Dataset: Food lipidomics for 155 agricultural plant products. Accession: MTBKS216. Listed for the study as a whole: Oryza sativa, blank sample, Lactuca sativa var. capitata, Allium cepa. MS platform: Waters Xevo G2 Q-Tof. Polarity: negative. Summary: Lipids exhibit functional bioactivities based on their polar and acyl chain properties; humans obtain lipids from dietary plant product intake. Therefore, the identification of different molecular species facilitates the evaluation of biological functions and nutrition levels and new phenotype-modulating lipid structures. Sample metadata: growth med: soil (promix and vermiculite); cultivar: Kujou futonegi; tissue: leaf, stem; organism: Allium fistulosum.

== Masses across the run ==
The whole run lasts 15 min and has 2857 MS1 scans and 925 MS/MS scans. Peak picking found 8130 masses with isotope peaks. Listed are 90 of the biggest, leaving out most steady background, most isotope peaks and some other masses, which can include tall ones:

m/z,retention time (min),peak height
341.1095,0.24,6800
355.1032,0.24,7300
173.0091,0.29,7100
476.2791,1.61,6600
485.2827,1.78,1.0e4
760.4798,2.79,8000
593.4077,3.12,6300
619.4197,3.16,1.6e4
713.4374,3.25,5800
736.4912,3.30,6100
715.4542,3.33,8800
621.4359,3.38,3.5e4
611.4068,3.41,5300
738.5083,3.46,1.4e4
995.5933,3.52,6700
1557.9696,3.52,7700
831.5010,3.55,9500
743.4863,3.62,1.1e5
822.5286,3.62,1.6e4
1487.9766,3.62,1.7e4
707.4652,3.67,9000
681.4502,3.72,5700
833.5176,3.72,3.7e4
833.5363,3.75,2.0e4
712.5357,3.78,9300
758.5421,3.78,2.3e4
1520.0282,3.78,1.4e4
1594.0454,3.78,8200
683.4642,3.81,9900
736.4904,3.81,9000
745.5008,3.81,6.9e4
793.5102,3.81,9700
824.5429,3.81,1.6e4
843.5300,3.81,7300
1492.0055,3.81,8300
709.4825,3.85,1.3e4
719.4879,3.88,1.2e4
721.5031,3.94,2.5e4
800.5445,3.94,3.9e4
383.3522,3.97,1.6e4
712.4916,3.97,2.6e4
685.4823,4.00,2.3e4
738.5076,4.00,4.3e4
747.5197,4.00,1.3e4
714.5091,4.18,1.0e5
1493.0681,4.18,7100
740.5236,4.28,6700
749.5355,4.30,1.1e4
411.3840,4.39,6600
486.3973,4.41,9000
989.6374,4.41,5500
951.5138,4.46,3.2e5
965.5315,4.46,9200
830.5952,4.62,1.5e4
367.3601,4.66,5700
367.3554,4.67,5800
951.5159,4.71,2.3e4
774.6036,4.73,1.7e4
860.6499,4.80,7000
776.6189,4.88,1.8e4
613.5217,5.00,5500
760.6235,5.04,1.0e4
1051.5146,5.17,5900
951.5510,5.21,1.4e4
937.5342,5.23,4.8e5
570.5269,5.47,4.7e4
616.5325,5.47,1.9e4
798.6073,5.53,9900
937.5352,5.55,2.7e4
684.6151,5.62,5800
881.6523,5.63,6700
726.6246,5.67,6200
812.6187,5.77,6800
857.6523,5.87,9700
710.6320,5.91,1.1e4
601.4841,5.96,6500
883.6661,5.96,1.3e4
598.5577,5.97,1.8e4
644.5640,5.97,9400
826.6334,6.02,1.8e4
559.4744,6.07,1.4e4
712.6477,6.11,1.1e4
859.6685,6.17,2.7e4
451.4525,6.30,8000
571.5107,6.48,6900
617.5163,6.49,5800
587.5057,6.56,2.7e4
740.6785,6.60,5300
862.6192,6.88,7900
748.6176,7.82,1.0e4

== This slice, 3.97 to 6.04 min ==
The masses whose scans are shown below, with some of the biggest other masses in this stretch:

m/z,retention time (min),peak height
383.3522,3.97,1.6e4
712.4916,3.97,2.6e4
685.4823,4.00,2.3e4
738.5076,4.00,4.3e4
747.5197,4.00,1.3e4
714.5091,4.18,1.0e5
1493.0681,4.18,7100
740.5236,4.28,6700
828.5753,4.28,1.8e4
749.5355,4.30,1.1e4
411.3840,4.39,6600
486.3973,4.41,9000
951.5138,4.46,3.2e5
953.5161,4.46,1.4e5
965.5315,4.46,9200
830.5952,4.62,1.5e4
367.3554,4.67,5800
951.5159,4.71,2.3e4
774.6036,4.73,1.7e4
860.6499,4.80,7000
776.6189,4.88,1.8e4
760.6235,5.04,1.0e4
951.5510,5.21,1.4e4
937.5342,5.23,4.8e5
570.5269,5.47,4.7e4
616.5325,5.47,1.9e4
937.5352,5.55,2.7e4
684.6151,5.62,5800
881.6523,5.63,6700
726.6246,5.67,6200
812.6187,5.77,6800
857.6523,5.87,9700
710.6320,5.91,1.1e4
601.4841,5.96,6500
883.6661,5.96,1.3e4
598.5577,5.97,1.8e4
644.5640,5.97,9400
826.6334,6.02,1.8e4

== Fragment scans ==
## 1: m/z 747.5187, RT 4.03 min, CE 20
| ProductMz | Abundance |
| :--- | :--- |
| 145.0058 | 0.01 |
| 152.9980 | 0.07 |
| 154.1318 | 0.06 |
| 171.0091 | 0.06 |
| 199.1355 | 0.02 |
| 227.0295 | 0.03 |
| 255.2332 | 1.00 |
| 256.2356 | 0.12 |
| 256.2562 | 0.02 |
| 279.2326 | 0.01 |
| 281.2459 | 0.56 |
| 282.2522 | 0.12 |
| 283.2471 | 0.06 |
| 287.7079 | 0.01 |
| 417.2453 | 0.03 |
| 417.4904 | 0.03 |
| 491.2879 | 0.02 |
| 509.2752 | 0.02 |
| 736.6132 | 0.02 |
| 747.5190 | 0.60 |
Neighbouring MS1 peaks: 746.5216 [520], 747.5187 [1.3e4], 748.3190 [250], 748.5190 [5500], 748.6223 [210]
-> Likely formula C40H77O10P ([M-H]-, ion C40H76O10P-). (p = 0.93). Class: Glycerophospholipids. This scan alone may not settle the call.
Annotated peaks: 747.5190 = C40H76O10P- (precursor); 255.2332 = C16H31O2-

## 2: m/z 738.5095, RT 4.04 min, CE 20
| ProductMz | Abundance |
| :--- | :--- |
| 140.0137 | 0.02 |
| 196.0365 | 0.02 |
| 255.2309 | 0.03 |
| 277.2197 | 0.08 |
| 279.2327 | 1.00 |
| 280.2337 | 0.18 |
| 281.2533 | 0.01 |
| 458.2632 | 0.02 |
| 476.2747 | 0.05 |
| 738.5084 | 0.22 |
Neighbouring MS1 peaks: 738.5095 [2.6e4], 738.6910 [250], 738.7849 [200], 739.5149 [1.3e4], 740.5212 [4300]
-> phosphatidylethanolamine; PE 18:2_18:2; C41H74NO8P; [M-H]-.
Annotated peaks: 738.5084 = C41H73NO8P- (precursor); 476.2747 = C23H43NO7P-; 279.2327 = C18H31O2-

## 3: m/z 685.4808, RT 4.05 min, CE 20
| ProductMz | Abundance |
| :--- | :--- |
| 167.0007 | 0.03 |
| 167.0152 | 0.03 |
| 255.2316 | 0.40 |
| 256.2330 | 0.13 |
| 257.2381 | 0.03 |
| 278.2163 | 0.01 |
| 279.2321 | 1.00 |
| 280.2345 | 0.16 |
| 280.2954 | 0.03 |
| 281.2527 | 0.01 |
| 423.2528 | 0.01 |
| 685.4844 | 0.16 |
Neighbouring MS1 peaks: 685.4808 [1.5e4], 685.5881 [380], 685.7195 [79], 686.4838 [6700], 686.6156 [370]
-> Likely formula C38H71O8P ([M-H]-, ion C38H70O8P-). (p = 1.00). Class: Glycerophospholipids.
Structure candidates for C38H71O8P [M-H]-, most likely first: 13% CCCCCC=CCC=CCCCCCCCC(=O)OCC(COP(=O)(O)OC)OC(=O)CCCCCCCCCCCCCCC (in silico); 11% CCCCCCC=CCCCCCCCC(=O)OCC(COP(=O)(O)OC)OC(=O)CCCCCCCC=CCCCCCCCC; 4% CCCCCCCC=CCCCCCCCC(=O)OCC(COP(=O)(O)OC)OC(=O)CCCCCCCC=CCCCCCCC; 72% none of these
Annotated peaks: 685.4844 = C38H70O8P- (precursor); 279.2321 = C18H31O2-; 255.2316 = C16H31O2-

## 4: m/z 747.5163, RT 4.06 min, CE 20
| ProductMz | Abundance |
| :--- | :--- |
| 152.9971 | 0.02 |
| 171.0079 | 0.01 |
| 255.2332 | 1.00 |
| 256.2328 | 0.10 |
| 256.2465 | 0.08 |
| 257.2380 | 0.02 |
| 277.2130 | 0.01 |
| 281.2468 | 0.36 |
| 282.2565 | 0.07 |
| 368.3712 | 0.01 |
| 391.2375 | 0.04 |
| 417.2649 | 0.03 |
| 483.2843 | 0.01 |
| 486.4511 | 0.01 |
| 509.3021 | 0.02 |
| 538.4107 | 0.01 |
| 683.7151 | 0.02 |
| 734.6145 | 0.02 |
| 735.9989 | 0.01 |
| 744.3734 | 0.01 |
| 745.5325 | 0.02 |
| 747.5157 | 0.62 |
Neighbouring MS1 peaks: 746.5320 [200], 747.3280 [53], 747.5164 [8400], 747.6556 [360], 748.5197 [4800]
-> Fragments are those of a phosphatidylglycerol (or its isomer BMP). Mass fits PG 16:0_18:1, C40H77O10P, as [M-H]-. Chain lengths come from the fragments; sn-positions and double-bond positions are open.
Annotated peaks: 747.5157 = C40H76O10P- (precursor); 281.2468 = C18H33O2-; 255.2332 = C16H31O2-

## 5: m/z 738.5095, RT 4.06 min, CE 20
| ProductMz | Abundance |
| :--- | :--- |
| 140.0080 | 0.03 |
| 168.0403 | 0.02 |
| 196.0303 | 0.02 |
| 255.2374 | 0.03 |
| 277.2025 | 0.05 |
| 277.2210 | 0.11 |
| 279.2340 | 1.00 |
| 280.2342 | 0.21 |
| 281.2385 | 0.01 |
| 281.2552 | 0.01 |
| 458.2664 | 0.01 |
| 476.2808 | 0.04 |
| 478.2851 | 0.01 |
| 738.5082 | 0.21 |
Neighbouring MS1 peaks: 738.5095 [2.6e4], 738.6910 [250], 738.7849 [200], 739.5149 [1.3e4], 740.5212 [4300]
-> Likely formula C41H74NO8P ([M-H]-, ion C41H73NO8P-). (p = 1.00).
Annotated peaks: 738.5082 = C41H73NO8P- (precursor); 279.2340 = C18H31O2-; 277.2025 = C14H29O5-

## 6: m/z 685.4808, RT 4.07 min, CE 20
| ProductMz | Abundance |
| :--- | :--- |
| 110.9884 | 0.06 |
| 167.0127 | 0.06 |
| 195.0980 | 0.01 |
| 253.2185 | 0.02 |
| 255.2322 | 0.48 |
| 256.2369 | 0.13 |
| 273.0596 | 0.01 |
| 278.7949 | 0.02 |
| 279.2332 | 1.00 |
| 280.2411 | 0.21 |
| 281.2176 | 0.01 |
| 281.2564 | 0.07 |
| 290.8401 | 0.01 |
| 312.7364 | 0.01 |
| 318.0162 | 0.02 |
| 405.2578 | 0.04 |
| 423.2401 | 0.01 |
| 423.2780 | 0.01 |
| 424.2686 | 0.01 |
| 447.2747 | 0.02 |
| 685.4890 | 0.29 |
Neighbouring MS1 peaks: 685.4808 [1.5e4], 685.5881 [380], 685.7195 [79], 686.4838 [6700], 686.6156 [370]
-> Likely formula C38H71O8P ([M-H]-, ion C38H70O8P-). (p = 0.98). Class: Glycerophospholipids.
Structure candidates for C38H71O8P [M-H]-, most likely first: 13% CCCCCC=CCC=CCCCCCCCC(=O)OCC(COP(=O)(O)OC)OC(=O)CCCCCCCCCCCCCCC (in silico); 11% CCCCCCC=CCCCCCCCC(=O)OCC(COP(=O)(O)OC)OC(=O)CCCCCCCC=CCCCCCCCC; 4% CCCCCCCC=CCCCCCCCC(=O)OCC(COP(=O)(O)OC)OC(=O)CCCCCCCC=CCCCCCCC; 72% none of these
Annotated peaks: 279.2332 = C18H31O2-; 255.2322 = C16H31O2-

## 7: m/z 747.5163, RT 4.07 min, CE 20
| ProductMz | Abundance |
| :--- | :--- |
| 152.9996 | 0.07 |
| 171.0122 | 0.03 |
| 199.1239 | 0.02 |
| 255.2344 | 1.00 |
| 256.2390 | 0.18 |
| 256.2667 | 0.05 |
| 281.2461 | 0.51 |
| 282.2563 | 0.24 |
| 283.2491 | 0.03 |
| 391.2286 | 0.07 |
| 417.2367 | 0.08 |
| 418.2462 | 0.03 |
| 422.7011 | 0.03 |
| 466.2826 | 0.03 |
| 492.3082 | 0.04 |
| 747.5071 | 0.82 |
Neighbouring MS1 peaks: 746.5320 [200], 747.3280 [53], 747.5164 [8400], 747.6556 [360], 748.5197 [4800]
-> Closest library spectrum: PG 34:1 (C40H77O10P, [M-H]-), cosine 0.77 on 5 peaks; too weak to name it.

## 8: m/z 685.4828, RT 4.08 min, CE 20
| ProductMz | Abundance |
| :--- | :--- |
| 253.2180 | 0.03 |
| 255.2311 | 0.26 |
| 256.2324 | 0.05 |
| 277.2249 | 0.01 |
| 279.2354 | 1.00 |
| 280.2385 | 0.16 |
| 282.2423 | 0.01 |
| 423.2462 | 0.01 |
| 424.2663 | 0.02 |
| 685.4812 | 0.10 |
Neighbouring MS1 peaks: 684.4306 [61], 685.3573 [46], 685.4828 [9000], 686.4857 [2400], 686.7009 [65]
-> Ion formula C38H70O8P-; adduct and structure open. This scan alone may not settle the call.

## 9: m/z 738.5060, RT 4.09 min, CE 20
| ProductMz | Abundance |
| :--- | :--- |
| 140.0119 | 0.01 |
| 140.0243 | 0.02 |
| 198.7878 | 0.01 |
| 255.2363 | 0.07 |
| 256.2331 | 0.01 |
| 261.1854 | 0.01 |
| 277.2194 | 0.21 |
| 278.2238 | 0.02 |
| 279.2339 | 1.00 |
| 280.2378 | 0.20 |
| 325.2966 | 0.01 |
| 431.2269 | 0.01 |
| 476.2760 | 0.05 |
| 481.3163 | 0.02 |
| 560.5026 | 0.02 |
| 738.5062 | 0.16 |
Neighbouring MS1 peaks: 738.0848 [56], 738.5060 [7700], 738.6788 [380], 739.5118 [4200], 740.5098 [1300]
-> phosphatidylethanolamine; PE 18:2_18:2; C41H74NO8P; [M-H]-. Double-bond positions are not determined.
Annotated peaks: 738.5062 = C41H73NO8P- (precursor); 476.2760 = C23H43NO7P-; 279.2339 = C18H31O2-

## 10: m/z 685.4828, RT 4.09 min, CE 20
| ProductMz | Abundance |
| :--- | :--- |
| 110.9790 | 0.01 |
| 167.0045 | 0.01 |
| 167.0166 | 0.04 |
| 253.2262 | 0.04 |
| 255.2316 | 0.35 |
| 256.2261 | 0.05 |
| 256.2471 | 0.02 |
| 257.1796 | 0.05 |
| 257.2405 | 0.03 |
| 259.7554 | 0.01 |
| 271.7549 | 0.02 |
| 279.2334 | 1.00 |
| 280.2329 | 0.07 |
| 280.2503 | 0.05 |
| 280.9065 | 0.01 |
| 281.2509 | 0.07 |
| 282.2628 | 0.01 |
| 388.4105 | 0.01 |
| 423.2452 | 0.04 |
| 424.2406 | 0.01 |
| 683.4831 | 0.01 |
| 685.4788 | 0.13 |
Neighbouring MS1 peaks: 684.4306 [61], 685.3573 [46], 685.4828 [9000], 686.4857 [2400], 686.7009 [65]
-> Likely formula C38H71O8P ([M-H]-, ion C38H70O8P-). (p = 0.92). Class: Glycerophospholipids. This scan alone may not settle the call.
Annotated peaks: 685.4788 = C38H70O8P- (precursor); 279.2334 = C18H31O2-; 255.2316 = C16H31O2-

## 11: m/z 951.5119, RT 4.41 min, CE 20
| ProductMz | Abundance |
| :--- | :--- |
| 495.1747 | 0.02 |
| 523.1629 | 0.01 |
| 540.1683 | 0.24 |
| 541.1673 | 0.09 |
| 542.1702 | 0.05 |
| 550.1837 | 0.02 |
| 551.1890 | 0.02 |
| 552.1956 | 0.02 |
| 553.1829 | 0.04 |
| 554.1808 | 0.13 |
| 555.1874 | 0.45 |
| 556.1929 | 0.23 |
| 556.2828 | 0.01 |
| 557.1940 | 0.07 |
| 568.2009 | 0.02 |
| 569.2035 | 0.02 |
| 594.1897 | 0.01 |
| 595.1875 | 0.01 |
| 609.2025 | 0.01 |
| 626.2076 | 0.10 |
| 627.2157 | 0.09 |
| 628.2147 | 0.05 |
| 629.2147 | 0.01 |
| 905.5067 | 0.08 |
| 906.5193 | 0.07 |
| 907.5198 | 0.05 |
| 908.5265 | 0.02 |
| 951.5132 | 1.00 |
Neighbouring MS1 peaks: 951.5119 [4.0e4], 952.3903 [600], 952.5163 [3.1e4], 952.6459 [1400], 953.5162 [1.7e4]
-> Neutral losses: CO2 to 907.5198, CH2O2 to 905.5067.

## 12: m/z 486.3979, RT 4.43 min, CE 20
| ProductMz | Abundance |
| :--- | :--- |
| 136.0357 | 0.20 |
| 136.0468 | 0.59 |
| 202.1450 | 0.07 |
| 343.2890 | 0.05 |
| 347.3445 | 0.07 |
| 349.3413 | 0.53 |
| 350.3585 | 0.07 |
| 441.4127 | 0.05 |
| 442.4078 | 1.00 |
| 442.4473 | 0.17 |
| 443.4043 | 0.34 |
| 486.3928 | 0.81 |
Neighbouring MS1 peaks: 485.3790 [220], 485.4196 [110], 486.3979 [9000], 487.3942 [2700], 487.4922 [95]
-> Ion formula C31H52NO3-; adduct and structure open. This scan alone may not settle the call.

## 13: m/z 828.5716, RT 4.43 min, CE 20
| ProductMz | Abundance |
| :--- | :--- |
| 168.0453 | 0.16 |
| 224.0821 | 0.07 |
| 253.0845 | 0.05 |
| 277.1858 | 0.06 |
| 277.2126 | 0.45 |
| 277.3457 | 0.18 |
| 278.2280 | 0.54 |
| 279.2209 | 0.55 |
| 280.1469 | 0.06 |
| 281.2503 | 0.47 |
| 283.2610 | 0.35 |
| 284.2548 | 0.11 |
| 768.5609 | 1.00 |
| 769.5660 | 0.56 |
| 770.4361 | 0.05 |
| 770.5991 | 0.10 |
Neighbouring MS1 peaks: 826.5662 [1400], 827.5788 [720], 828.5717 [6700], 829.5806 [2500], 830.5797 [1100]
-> Tentative composition C45H83NO10P-.

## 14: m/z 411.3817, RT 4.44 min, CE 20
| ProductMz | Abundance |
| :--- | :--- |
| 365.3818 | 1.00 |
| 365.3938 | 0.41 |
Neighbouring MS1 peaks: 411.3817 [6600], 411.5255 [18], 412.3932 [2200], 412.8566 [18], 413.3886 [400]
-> Ion formula C26H51O3-; adduct and structure open. This scan alone may not settle the call.

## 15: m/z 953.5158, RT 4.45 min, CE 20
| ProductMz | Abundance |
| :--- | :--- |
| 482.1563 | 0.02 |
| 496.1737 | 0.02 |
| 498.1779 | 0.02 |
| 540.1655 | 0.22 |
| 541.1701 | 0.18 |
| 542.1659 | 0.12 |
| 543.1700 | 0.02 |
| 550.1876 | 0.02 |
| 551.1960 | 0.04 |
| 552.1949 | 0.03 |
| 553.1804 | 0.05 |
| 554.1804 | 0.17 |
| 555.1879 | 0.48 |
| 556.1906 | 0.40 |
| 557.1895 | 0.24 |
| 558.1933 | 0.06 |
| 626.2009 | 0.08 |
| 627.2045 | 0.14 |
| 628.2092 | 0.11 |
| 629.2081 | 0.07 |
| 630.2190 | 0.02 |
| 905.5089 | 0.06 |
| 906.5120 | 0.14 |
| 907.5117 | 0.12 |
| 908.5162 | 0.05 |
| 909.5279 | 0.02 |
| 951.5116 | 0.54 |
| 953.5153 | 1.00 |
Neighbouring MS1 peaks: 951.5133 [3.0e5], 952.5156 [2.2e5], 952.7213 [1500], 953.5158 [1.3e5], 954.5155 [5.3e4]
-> Neutral losses: CH2O2 to 907.5117, CH4S to 905.5089.

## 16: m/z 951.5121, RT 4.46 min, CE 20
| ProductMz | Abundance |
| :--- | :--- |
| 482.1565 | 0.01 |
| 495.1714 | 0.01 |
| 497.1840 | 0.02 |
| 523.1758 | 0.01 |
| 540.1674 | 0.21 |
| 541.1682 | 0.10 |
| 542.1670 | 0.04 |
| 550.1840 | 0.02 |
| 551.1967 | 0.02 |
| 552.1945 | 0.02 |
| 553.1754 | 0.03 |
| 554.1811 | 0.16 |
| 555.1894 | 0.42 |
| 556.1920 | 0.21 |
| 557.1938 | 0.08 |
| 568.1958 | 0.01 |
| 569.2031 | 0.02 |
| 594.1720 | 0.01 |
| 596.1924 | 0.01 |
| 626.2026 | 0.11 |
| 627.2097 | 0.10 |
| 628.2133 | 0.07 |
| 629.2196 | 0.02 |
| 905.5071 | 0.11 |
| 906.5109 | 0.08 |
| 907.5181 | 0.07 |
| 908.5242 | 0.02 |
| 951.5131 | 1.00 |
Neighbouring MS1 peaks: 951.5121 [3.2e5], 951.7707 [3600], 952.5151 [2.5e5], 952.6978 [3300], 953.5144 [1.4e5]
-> Neutral losses: CO2 to 907.5181, CH2O2 to 905.5071.

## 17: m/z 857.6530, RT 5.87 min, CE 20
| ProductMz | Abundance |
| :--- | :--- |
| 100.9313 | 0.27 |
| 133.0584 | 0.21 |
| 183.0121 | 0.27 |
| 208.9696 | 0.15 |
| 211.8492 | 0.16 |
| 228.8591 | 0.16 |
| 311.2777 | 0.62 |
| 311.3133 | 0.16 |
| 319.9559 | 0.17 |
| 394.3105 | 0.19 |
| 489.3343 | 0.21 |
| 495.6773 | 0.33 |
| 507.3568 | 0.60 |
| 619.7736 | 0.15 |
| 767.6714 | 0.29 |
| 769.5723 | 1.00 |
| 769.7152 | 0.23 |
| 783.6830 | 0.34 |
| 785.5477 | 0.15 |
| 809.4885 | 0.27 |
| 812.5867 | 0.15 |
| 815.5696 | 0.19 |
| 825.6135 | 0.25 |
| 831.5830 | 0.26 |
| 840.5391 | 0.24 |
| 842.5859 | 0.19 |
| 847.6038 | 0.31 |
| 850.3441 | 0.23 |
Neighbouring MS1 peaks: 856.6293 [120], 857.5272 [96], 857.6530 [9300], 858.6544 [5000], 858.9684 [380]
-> Tentative composition C52H89O9-. Some main peaks are unassigned, so the spectrum may be mixed.

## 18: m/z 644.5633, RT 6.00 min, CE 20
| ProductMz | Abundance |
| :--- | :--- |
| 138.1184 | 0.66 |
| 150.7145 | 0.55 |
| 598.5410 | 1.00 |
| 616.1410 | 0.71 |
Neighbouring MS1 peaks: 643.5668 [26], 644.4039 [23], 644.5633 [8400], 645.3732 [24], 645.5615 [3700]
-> Tentative composition C41H74NO4-. Another ion of the same compound would help confirm this. Some main peaks are unassigned, so the spectrum may be mixed.

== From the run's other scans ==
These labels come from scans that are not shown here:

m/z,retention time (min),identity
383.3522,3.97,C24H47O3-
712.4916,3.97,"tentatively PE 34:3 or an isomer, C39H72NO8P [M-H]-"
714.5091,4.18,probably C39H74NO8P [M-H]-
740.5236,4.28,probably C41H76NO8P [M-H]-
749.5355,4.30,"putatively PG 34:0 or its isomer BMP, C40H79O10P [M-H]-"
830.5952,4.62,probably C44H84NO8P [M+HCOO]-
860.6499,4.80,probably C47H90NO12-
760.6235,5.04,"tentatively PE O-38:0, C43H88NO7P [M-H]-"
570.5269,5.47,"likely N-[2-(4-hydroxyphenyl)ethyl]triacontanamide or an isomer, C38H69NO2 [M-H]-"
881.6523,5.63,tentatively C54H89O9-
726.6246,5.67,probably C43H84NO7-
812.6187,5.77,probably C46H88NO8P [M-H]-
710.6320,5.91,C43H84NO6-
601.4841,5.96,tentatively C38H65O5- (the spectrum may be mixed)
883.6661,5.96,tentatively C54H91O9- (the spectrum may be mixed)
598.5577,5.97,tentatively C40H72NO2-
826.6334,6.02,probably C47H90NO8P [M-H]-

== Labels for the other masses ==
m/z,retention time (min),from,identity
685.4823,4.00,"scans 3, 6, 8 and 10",probably C38H71O8P [M-H]-
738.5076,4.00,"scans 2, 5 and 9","PE 18:2_18:2, C41H74NO8P [M-H]-"
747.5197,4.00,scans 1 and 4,"PG 16:0_18:1 or its isomer BMP, C40H77O10P [M-H]-"
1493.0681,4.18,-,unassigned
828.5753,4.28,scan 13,tentatively C45H83NO10P-
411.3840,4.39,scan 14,probably C26H51O3-
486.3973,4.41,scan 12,probably C31H52NO3-
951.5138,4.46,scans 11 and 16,unassigned
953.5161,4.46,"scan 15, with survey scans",probably an isotope peak of 951.5138
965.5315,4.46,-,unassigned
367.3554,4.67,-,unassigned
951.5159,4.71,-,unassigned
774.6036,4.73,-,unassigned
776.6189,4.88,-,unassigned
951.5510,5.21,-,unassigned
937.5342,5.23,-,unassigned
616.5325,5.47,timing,probably [M+HCOO]- of the molecule that gives 570.5269 (likely N-[2-(4-hydroxyphenyl)ethyl]triacontanamide or an isomer)
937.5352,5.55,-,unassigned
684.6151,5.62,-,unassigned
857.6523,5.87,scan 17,tentatively C52H89O9- (the spectrum may be mixed)
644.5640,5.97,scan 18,tentatively C41H74NO4- (the spectrum may be mixed)

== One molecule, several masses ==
- At 5.47 min, 2 masses probably come from one molecule, likely N-[2-(4-hydroxyphenyl)ethyl]triacontanamide or an isomer (C38H69NO2): 570.5269 [M-H]- and 616.5325 [M+HCOO]-.